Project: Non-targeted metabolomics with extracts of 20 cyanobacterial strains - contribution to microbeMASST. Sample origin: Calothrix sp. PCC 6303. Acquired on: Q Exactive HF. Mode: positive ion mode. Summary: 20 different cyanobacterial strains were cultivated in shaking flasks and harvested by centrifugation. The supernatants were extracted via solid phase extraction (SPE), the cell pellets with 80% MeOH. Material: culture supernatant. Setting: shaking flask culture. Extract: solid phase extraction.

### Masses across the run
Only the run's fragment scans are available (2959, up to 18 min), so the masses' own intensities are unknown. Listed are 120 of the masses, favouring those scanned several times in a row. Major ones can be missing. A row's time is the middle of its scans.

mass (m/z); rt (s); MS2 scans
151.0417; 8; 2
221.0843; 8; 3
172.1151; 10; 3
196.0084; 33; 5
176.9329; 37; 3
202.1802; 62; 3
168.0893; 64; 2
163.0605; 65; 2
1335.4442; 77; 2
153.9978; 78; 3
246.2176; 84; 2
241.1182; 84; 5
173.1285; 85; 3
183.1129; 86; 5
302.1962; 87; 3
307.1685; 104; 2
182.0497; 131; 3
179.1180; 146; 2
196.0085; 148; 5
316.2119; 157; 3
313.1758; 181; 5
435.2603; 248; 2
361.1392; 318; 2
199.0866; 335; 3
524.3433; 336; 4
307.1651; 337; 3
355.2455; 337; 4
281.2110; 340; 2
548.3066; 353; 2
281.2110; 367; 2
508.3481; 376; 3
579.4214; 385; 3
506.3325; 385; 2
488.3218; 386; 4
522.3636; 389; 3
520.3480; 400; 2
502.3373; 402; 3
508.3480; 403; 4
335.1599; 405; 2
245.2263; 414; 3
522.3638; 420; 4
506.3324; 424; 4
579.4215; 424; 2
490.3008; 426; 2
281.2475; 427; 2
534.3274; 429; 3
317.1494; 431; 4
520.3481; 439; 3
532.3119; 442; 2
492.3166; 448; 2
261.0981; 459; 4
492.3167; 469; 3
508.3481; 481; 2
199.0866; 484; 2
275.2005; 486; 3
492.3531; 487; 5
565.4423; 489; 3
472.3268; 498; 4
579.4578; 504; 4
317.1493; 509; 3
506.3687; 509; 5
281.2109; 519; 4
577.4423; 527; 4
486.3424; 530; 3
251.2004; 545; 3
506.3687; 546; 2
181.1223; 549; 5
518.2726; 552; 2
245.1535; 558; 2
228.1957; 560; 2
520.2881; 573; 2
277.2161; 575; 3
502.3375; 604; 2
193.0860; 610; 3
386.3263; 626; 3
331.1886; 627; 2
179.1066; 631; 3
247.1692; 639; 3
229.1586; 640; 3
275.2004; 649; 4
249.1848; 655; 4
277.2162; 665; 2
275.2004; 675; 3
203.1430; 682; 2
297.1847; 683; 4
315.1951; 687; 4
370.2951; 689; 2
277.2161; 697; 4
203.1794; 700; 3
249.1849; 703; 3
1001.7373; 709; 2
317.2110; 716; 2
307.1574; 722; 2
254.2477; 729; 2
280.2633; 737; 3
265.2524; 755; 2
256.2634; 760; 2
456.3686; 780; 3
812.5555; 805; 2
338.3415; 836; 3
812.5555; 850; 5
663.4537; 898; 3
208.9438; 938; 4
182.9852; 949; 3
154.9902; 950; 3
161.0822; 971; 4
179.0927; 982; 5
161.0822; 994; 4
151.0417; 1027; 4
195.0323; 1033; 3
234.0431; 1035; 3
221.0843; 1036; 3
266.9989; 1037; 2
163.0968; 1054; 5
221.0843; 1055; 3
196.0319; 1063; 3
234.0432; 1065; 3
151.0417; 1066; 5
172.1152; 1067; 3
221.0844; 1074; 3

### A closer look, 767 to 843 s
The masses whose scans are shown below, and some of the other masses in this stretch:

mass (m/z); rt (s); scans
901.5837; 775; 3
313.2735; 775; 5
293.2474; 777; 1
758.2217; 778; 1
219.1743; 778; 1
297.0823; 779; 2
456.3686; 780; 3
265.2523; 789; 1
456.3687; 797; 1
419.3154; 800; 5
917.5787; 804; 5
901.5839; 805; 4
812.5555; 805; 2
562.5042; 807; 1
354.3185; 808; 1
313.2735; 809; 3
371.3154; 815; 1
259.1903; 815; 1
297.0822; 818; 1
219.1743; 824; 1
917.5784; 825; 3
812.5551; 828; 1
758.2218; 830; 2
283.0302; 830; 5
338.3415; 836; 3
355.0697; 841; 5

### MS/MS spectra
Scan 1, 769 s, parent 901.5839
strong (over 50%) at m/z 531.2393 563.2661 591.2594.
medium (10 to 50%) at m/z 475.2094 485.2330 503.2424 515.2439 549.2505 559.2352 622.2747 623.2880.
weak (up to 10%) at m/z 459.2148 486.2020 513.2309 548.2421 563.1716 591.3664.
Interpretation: Ion C56H77N4O6+, likely [M+H]+ of C56H76N4O6; structure open.
Annotated peaks:
  m/z 623.2880 C36H39N4O6+
  m/z 563.2661 C34H35N4O4+
  m/z 559.2352 C34H31N4O4+
  m/z 549.2505 C33H33N4O4+
  m/z 531.2393 C33H31N4O3+
  m/z 486.2020 C28H28N3O5+
  m/z 485.2330 C31H33O5+

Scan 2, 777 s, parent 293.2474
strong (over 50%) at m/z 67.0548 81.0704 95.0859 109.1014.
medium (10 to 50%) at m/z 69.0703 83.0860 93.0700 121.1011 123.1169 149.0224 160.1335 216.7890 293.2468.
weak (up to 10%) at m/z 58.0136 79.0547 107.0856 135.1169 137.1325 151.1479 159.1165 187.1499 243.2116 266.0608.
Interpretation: The ion is C19H33O2+.
Annotated peaks:
  m/z 293.2468 C19H33O2+ precursor
  m/z 243.2116 C18H27+
  m/z 159.1165 C12H15+
  m/z 151.1479 C11H19+
  m/z 137.1325 C10H17+
  m/z 135.1169 C10H15+
  m/z 123.1169 C9H15+
  m/z 121.1011 C9H13+
  m/z 109.1014 C8H13+
  m/z 107.0856 C8H11+
  m/z 95.0859 C7H11+
  m/z 93.0700 C7H9+
  m/z 83.0860 C6H11+
  m/z 81.0704 C6H9+
  m/z 79.0547 C6H7+
  m/z 69.0703 C5H9+
  m/z 67.0548 C5H7+

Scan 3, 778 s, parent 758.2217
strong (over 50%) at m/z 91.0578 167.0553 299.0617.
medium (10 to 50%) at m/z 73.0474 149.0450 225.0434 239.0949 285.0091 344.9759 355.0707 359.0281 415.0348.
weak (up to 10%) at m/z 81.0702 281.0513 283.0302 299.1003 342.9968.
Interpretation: Likely siloxane background ion.

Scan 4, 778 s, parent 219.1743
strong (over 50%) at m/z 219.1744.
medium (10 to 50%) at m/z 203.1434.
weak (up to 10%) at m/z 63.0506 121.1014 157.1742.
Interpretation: The ion is C15H23O+.
Candidates for C15H22O [M+H]+, with the chance of each:
  2-[1-methyl-2,4-bis(prop-1-en-2-yl)cyclohexyl]ethenone, C=C(C)C1CCC(C)(C=C=O)C(C(=C)C)C1, p=7%
  2,2,3,4,5,6,7-heptamethyl-4H-1-benzofuran, CC1=C2OC(C)(C)C(C)=C2C(C)C(C)=C1C, p=6%
  Turmerone, CC(C)=CC(=O)CC(C)C1=CCC(C)=CC1, p=4%
  none of these, p=83%
Annotated peaks:
  m/z 219.1744 C15H23O+ precursor
  m/z 203.1434 C14H19O+ loss of CH4
  m/z 121.1014 C9H13+ loss of C6H10O

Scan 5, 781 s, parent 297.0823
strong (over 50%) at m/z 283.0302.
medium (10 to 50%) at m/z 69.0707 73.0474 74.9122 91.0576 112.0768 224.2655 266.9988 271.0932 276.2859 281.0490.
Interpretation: Reads as iron adduct ion (FeC10H25O4S+).

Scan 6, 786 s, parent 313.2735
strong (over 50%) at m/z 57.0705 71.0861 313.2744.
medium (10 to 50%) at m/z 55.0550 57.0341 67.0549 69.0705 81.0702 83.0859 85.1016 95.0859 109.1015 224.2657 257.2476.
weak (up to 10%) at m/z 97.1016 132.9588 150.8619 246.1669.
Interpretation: Probably MG 16:0, C19H38O4, as [M+H-H2O]+.
Annotated peaks:
  m/z 313.2744 C19H37O3+ precursor
  m/z 257.2476 C16H33O2+ loss of C3H4O
  m/z 109.1015 C8H13+
  m/z 97.1016 C7H13+
  m/z 95.0859 C7H11+
  m/z 85.1016 C6H13+
  m/z 83.0859 C6H11+
  m/z 81.0702 C6H9+
  m/z 71.0861 C5H11+
  m/z 69.0705 C5H9+
  m/z 67.0549 C5H7+
  m/z 57.0705 C4H9+
  m/z 57.0341 C3H5O+
  m/z 55.0550 C4H7+

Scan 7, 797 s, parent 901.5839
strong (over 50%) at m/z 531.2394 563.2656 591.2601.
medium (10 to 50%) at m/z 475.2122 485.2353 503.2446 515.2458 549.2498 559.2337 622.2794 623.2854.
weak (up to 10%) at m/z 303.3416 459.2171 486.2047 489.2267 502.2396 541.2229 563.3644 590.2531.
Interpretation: Ion C56H77N4O6+, likely [M+H]+ of C56H76N4O6; structure open.
Annotated peaks:
  m/z 622.2794 C36H38N4O6+•
  m/z 591.2601 C35H35N4O5+
  m/z 563.3644 C38H47N2O2+
  m/z 563.2656 C34H35N4O4+
  m/z 559.2337 C34H31N4O4+
  m/z 549.2498 C33H33N4O4+
  m/z 531.2394 C33H31N4O3+
  m/z 515.2458 C33H31N4O2+
  m/z 502.2396 C34H32NO3+
  m/z 485.2353 C32H29N4O+
  m/z 475.2122 C29H31O6+
  m/z 459.2171 C29H31O5+

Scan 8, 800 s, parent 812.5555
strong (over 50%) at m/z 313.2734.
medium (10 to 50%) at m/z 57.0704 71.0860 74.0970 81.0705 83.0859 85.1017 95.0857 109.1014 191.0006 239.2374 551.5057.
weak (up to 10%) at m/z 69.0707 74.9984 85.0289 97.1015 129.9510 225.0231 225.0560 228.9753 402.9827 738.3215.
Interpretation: The ion is C41H82NO12S+.
Annotated peaks:
  m/z 551.5057 C35H67O4+
  m/z 313.2734 C19H37O3+
  m/z 239.2374 C16H31O+
  m/z 225.0560 C14H9O3+
  m/z 191.0006 C6H7O5S+
  m/z 109.1014 C8H13+
  m/z 97.1015 C7H13+
  m/z 95.0857 C7H11+
  m/z 85.1017 C6H13+
  m/z 85.0289 C4H5O2+
  m/z 83.0859 C6H11+
  m/z 81.0705 C6H9+
  m/z 71.0860 C5H11+
  m/z 69.0707 C5H9+
  m/z 57.0704 C4H9+

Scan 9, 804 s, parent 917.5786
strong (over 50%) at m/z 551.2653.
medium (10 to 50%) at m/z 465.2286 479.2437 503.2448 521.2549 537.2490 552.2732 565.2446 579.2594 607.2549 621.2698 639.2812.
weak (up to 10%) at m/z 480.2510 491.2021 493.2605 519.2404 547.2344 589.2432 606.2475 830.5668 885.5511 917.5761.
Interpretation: Best ion formula, uncertain: C56H77N4O7+.
Candidates for C56H76N4O7 [M+H]+, with the chance of each:
  C=Cc1c(C)c2cc3nc(c4c5nc(cc6[nH]c(cc1[nH]2)c(C)c6CC)C(C)=C5C(=O)OC4(OC)C(=O)OC)C(CCC(=O)OCC=C(C)CCCC(C)CCCC(C)CCCC(C)C)C3C, p=27%
  C=Cc1c2[nH]c(c1C)C=C1N=C(C(=C(O)C(=O)OC)C3=NC(=CC4=NC(=C2)C(C)=C4CC)C(C)=C3C(=O)OC)C(CCC(=O)OCC=C(C)CCCC(C)CCCC(C)CCCC(C)C)C1C, p=4%
  none of these, p=69%
Annotated peaks:
  m/z 917.5761 C56H77N4O7+ precursor
  m/z 639.2812 C36H39N4O7+
  m/z 607.2549 C35H35N4O6+
  m/z 565.2446 C33H33N4O5+
  m/z 552.2732 C33H36N4O4+•
  m/z 551.2653 C33H35N4O4+
  m/z 547.2344 C33H31N4O4+
  m/z 537.2490 C29H35N3O7+•
  m/z 519.2404 C32H31N4O3+
  m/z 491.2021 C36H27O2+
  m/z 480.2510 C27H34N3O5+

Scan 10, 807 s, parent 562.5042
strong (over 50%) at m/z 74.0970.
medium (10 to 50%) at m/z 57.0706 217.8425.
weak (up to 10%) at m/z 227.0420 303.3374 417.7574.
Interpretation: By mass alone: 74.0970 C4H12N+. Formula candidates: C32H68NO6+ 0.48.

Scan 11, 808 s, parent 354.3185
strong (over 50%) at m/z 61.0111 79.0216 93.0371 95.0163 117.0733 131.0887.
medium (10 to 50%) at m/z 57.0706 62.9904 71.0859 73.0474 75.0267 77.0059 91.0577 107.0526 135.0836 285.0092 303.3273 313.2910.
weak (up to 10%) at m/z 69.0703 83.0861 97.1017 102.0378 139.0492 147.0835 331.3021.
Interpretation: By mass alone: 97.1017 C7H13+, 83.0861 C6H11+, 71.0859 C5H11+, 69.0703 C5H9+.

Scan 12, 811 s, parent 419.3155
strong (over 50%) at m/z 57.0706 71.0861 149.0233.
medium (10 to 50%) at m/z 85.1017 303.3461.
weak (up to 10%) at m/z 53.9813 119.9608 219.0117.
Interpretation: By mass alone: 149.0233 C8H5O3+, 85.1017 C6H13+, 71.0861 C5H11+.

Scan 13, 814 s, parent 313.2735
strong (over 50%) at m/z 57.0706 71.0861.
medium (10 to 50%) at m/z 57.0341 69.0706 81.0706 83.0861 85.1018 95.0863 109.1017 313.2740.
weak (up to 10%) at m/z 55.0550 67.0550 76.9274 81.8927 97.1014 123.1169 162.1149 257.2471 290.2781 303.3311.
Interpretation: Probably MG 16:0, C19H38O4, as [M+H-H2O]+.
Annotated peaks:
  m/z 313.2740 C19H37O3+ precursor
  m/z 257.2471 C16H33O2+ loss of C3H4O
  m/z 123.1169 C9H15+
  m/z 109.1017 C8H13+
  m/z 97.1014 C7H13+
  m/z 95.0863 C7H11+
  m/z 85.1018 C6H13+
  m/z 83.0861 C6H11+
  m/z 81.0706 C6H9+
  m/z 71.0861 C5H11+
  m/z 69.0706 C5H9+
  m/z 67.0550 C5H7+
  m/z 57.0706 C4H9+
  m/z 57.0341 C3H5O+
  m/z 55.0550 C4H7+

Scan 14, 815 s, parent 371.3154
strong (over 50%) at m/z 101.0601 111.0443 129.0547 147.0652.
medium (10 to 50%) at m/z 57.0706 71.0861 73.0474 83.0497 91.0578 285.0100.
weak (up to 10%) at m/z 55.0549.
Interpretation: C22H42O4, seen as [M+H]+. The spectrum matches Di(2-ethylhexyl) adipate, CCCCC(CC)COC(=O)CCCCC(=O)OCC(CC)CCCC (MSI level 2).
Annotated peaks:
  m/z 147.0652 C6H11O4+
  m/z 129.0547 C6H9O3+
  m/z 111.0443 C6H7O2+
  m/z 101.0601 C5H9O2+
  m/z 83.0497 C5H7O+
  m/z 71.0861 C5H11+
  m/z 57.0706 C4H9+ (piece *CCCC)
  m/z 55.0549 C4H7+

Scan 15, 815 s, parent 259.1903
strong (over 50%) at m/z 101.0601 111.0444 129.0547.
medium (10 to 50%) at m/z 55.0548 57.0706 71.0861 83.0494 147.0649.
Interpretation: [M+H]+ of C14H26O4; probably Mono(2-ethylhexyl) adipate, CCCCC(CC)COC(=O)CCCCC(=O)O or a near isomer.
Candidates for C14H26O4 [M+H]+, with the chance of each:
  Mono(2-ethylhexyl) adipate, CCCCC(CC)COC(=O)CCCCC(=O)O, p=40%
  Diisobutyl adipate, CC(C)COC(=O)CCCCC(=O)OCC(C)C, p=4%
  none of these, p=56%
Annotated peaks:
  m/z 147.0649 C6H11O4+
  m/z 129.0547 C6H9O3+
  m/z 111.0444 C6H7O2+
  m/z 101.0601 C5H9O2+
  m/z 83.0494 C5H7O+
  m/z 71.0861 C5H11+
  m/z 57.0706 C4H9+
  m/z 55.0548 C4H7+

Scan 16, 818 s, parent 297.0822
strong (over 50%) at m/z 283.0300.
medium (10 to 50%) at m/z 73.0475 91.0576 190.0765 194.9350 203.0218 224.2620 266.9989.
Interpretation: Reads as iron adduct ion (FeC10H25O4S+).

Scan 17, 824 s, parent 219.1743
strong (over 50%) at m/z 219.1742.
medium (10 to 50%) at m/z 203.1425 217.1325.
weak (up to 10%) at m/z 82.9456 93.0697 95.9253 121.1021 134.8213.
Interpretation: Ion C15H23O+, likely [M+H]+ of C15H22O; structure open. Class: Prenol lipids.
Candidates for C15H22O [M+H]+, with the chance of each:
  Turmerone, CC(C)=CC(=O)CC(C)C1=CCC(C)=CC1, p=17%
  Curlone, C=C1C=CC(C(C)CC(=O)C=C(C)C)CC1, p=3%
  C=C(C)C1(CCC=C=O)CCC(C)=CC1C, p=3%
  none of these, p=77%
Annotated peaks:
  m/z 219.1742 C15H23O+ precursor
  m/z 203.1425 C14H19O+ loss of CH4
  m/z 121.1021 C9H13+ loss of C6H10O
  m/z 93.0697 C7H9+

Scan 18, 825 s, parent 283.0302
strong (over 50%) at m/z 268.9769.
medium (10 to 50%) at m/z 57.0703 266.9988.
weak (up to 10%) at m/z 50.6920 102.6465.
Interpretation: Likely inorganic or metal-containing ion. This scan alone may not settle the call.

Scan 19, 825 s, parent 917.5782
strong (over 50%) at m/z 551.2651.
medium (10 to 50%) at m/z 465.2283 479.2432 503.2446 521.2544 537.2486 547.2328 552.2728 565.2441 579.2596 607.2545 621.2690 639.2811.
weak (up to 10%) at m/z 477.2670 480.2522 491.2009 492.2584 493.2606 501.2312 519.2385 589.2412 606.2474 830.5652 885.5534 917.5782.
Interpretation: Best ion formula, uncertain: C56H77N4O7+.
Candidates for C56H76N4O7 [M+H]+, with the chance of each:
  C=Cc1c(C)c2cc3nc(c4c5nc(cc6[nH]c(cc1[nH]2)c(C)c6CC)C(C)=C5C(=O)OC4(OC)C(=O)OC)C(CCC(=O)OCC=C(C)CCCC(C)CCCC(C)CCCC(C)C)C3C, p=27%
  C=Cc1c2[nH]c(c1C)C=C1N=C(C(=C(O)C(=O)OC)C3=NC(=CC4=NC(=C2)C(C)=C4CC)C(C)=C3C(=O)OC)C(CCC(=O)OCC=C(C)CCCC(C)CCCC(C)CCCC(C)C)C1C, p=4%
  none of these, p=69%
Annotated peaks:
  m/z 917.5782 C56H77N4O7+ precursor
  m/z 885.5534 C55H73N4O6+ loss of CH4O
  m/z 639.2811 C36H39N4O7+
  m/z 579.2596 C34H35N4O5+
  m/z 565.2441 C33H33N4O5+
  m/z 552.2728 C30H38N3O7+
  m/z 551.2651 C33H35N4O4+
  m/z 547.2328 C30H33N3O7+•
  m/z 537.2486 C29H35N3O7+•
  m/z 491.2009 C36H27O2+
  m/z 479.2432 C29H35O6+

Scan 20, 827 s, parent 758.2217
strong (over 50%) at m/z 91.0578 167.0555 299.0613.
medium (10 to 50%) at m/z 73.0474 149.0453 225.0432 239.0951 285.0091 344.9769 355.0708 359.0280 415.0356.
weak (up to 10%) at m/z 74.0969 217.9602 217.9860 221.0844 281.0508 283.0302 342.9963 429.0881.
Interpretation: Likely siloxane background ion.

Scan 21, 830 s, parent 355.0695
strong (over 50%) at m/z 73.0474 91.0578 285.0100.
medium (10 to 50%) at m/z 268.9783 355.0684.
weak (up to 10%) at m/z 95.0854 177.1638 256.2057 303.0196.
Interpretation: Likely siloxane background ion.

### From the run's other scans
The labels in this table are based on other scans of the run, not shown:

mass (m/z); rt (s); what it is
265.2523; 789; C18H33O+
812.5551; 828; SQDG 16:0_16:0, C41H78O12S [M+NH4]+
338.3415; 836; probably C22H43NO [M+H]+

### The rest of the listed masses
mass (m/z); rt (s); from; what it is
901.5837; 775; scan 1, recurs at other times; probably C56H76N4O6 [M+H]+ (perhaps background, or a peak's tail)
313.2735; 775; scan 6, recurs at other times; likely MG 16:0, C19H38O4 [M+H-H2O]+ (perhaps background, or a peak's tail)
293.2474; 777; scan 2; C19H33O2+
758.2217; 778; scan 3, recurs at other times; probably a siloxane background ion (perhaps background, or a peak's tail)
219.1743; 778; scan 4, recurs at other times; C15H23O+ (perhaps background, or a peak's tail)
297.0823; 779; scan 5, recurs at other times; probably an iron adduct ion (perhaps background, or a peak's tail)
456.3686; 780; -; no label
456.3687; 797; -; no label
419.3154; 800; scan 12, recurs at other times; no label (perhaps background, or a peak's tail)
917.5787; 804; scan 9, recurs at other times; tentatively C56H77N4O7+ (perhaps background, or a peak's tail)
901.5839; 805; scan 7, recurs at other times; probably C56H76N4O6 [M+H]+ (perhaps background, or a peak's tail)
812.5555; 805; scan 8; C41H82NO12S+
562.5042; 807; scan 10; no label
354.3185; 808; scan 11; no label
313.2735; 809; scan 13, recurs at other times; likely MG 16:0, C19H38O4 [M+H-H2O]+ (perhaps background, or a peak's tail)
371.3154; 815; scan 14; putatively Di(2-ethylhexyl) adipate, C22H42O4 [M+H]+, usually a lab contaminant
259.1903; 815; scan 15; likely Mono(2-ethylhexyl) adipate or an isomer, C14H26O4 [M+H]+, usually a lab contaminant
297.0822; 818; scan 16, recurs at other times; probably an iron adduct ion (perhaps background, or a peak's tail)
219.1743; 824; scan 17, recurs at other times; probably C15H22O [M+H]+ (perhaps background, or a peak's tail)
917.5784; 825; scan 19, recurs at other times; tentatively C56H77N4O7+ (perhaps background, or a peak's tail)
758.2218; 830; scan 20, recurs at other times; probably a siloxane background ion (perhaps background, or a peak's tail)
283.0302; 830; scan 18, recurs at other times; probably an inorganic or metal-containing ion (perhaps background, or a peak's tail)
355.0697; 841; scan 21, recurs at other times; probably a siloxane background ion (perhaps background, or a peak's tail)